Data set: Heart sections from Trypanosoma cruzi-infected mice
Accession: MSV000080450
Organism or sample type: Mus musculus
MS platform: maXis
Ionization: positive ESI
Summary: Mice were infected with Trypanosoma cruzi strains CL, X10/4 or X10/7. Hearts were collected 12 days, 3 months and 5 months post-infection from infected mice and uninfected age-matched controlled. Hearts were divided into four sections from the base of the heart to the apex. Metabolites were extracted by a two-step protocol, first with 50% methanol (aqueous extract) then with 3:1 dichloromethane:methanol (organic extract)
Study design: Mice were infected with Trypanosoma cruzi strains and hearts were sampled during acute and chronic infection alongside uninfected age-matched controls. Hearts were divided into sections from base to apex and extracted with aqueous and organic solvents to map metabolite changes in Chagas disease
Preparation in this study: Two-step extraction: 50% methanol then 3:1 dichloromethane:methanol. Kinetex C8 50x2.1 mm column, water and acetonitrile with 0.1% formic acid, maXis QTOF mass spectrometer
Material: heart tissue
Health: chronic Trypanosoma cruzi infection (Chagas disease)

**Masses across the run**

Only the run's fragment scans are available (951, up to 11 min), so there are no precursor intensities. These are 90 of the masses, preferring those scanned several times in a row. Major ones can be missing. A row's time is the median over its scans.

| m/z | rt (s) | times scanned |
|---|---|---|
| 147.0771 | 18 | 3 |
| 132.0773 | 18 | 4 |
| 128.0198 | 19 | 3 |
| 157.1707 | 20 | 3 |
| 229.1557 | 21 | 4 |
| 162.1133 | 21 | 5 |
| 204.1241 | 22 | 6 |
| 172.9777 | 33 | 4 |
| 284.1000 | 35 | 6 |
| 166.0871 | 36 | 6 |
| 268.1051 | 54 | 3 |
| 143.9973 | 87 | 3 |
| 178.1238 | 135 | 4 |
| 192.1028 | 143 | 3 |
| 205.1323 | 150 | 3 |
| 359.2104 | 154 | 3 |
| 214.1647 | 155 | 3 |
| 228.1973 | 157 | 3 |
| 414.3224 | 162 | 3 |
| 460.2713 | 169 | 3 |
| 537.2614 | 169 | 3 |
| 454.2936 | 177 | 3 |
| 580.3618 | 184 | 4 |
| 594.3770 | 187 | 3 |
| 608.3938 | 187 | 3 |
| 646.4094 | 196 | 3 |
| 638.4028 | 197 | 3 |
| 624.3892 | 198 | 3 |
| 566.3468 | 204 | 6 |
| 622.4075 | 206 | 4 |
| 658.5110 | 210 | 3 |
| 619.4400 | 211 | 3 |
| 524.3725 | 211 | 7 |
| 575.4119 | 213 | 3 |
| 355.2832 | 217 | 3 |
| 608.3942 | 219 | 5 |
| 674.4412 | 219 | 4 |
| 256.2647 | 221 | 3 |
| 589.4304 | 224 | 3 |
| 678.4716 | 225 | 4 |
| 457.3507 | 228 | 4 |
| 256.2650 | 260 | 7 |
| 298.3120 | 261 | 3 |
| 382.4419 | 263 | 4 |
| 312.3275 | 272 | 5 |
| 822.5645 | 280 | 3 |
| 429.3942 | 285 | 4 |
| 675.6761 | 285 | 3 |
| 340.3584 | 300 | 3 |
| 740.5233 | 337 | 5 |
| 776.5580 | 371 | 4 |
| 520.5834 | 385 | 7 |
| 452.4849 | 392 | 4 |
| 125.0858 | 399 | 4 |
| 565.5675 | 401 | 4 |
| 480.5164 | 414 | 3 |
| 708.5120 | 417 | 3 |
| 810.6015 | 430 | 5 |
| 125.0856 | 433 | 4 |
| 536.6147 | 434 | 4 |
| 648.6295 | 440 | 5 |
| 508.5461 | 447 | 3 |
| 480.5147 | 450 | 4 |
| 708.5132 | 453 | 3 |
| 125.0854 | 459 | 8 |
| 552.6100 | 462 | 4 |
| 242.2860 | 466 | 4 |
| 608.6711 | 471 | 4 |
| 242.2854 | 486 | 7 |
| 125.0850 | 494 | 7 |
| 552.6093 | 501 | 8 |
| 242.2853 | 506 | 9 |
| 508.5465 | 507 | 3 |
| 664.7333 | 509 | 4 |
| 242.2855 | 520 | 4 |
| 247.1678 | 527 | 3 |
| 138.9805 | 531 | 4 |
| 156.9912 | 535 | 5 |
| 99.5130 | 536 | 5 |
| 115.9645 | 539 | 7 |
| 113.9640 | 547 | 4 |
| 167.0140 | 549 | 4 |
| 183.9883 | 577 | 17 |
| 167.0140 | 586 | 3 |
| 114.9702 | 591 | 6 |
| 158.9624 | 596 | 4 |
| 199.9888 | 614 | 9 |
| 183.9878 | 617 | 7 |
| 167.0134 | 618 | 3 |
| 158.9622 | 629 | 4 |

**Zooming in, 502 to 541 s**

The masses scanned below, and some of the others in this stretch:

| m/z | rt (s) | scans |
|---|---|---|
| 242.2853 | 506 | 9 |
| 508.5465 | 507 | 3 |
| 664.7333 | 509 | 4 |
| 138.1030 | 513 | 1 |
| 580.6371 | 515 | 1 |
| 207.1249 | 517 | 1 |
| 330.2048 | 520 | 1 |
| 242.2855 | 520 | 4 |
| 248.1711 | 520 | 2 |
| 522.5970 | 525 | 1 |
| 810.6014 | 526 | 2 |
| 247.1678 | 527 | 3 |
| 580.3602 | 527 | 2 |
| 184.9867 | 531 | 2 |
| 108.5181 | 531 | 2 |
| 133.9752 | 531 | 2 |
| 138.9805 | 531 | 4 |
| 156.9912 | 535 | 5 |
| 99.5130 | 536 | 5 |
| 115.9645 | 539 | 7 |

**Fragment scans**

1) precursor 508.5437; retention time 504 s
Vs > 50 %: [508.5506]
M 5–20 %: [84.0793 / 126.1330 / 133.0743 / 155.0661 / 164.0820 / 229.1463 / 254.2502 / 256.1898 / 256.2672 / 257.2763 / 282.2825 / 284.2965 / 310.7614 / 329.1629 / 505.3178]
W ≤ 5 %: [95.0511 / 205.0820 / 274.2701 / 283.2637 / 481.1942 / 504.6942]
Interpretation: Ion formula probably C34H70NO+.

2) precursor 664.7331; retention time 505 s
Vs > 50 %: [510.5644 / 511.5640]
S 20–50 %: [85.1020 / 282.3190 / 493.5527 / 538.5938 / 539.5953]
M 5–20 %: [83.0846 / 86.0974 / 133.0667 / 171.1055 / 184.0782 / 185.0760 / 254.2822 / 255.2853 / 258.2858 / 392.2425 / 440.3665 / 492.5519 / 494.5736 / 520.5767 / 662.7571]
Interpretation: By mass alone: 86.0974 C5H12N+, 85.1020 C6H13+, 83.0846 C6H11+.

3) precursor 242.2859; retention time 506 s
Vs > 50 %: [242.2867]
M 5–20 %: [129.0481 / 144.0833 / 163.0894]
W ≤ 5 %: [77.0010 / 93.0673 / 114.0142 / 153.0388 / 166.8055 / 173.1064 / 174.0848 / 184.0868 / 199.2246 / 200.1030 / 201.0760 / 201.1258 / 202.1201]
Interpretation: The ion is C16H36N+. A better scan would help confirm this.

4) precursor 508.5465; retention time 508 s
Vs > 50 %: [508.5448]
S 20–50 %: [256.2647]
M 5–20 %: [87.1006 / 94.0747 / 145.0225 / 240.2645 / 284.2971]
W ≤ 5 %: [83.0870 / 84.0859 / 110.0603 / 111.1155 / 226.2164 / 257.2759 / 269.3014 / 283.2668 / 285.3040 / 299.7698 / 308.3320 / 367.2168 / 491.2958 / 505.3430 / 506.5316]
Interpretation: Ion formula probably C34H70NO+.

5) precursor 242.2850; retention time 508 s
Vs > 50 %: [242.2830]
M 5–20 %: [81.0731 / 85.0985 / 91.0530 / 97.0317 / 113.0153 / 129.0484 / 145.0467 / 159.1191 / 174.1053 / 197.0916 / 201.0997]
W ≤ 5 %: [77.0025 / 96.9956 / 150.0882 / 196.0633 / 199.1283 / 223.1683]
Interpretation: Ion formula probably C16H36N+. A better scan would help confirm this.

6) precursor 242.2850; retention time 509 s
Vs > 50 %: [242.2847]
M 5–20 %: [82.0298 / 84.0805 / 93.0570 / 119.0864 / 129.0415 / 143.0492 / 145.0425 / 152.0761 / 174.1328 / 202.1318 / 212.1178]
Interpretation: Ion formula probably C16H36N+. A better scan would help confirm this.

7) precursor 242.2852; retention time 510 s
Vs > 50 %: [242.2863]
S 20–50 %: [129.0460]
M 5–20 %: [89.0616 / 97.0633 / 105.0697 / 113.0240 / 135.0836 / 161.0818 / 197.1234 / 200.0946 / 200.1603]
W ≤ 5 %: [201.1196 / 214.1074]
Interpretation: The ion is C16H36N+. A better scan would help confirm this.

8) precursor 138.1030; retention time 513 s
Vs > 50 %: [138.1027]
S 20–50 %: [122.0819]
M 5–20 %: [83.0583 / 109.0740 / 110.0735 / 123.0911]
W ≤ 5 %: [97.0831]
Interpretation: Ion formula probably C7H12N3+.

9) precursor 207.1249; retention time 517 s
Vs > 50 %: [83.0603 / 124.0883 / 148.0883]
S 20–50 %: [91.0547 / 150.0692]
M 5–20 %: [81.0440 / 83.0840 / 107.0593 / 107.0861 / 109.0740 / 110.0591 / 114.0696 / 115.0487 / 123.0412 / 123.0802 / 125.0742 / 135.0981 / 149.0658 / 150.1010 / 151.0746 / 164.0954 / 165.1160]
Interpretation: Ion formula probably C10H15N4O+. Another ion of the same compound would help confirm this. Confidence 0.52.
Assigned peaks:
81.0440 = C4H5N2+
83.0603 = C4H7N2+
91.0547 = C7H7+
107.0593 = C6H7N2+
107.0861 = C8H11+
123.0802 = C8H11O+ (C2H4N4 lost)

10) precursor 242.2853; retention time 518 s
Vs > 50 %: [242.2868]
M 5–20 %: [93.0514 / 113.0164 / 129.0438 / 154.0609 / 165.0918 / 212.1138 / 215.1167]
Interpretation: Ion formula probably C16H36N+.

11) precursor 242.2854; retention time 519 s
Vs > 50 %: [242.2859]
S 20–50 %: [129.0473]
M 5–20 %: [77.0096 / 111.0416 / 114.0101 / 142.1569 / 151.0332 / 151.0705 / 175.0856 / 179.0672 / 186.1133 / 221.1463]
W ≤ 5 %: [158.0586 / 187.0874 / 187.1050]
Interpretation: The ion is C16H36N+. A better scan would help confirm this.

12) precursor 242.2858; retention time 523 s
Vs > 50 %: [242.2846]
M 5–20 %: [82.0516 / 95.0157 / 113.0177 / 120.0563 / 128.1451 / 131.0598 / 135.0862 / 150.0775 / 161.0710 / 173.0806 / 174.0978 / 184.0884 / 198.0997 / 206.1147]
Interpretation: The ion is C16H36N+. A better scan would help confirm this. Some main peaks are unassigned, so the spectrum may be mixed.

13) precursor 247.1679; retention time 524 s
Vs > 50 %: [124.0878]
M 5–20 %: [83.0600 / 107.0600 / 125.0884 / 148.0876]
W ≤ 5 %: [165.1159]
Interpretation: Ion formula probably C12H19N6+. Confidence 0.74.
Assigned peaks:
83.0600 = C4H7N2+
107.0600 = C6H7N2+
124.0878 = C6H10N3+
148.0876 = C8H10N3+ (C4H9N3 lost)

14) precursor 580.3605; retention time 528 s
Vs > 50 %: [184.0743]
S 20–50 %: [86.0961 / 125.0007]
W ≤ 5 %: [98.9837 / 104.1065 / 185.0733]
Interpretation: C28H55NO9P+; most likely C28H54NO9P as [M+H]+. No structure assigned. Confidence 0.91. Likely class: Glycerophospholipids.
Assigned peaks:
86.0961 = C5H12N+
98.9837 = H4O4P+

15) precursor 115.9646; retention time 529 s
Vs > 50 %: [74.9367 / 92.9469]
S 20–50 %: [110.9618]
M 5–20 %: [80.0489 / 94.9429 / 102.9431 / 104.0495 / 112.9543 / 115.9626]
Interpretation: Reads as inorganic or metal-containing ion. Confidence 0.80.

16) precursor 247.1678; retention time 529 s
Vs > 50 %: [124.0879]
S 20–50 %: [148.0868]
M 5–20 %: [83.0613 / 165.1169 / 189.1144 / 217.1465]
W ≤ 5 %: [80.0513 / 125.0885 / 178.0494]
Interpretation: Ion formula probably C12H19N6+. Confidence 0.74.
Assigned peaks:
83.0613 = C4H7N2+
124.0879 = C6H10N3+
148.0868 = C8H10N3+ (C4H9N3 lost)
189.1144 = C10H13N4+ (C2H6N2 lost)

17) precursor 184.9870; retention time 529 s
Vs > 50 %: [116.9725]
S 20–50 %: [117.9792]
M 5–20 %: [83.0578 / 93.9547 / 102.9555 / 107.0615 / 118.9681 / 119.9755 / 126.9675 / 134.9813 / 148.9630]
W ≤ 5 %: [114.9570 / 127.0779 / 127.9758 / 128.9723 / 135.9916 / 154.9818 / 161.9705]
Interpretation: Reads as inorganic or metal-containing ion. Confidence 0.80.

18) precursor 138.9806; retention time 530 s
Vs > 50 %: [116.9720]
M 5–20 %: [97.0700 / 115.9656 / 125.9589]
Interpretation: Reads as inorganic or metal-containing ion. A better scan would help confirm this. Confidence 0.78.

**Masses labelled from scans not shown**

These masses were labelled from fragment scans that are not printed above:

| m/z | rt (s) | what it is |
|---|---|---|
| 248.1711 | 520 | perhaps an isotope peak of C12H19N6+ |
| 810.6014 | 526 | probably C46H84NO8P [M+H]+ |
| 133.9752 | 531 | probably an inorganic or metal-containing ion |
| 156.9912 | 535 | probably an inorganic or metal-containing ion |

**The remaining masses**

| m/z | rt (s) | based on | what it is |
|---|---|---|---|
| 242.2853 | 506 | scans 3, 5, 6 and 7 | probably C16H36N+ |
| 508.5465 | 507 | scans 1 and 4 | tentatively C34H70NO+ |
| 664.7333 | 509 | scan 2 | not assigned |
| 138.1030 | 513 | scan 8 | tentatively C7H12N3+ |
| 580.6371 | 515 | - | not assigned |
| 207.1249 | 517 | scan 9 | tentatively C10H15N4O+ |
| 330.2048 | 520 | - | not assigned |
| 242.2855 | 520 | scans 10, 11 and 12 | tentatively C16H36N+ |
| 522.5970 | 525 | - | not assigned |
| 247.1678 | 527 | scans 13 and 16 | tentatively C12H19N6+ |
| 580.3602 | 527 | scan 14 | probably C28H54NO9P [M+H]+ |
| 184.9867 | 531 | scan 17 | probably an inorganic or metal-containing ion |
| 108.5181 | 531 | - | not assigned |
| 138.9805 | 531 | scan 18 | probably an inorganic or metal-containing ion |
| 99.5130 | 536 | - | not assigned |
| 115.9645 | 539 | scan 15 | probably an inorganic or metal-containing ion |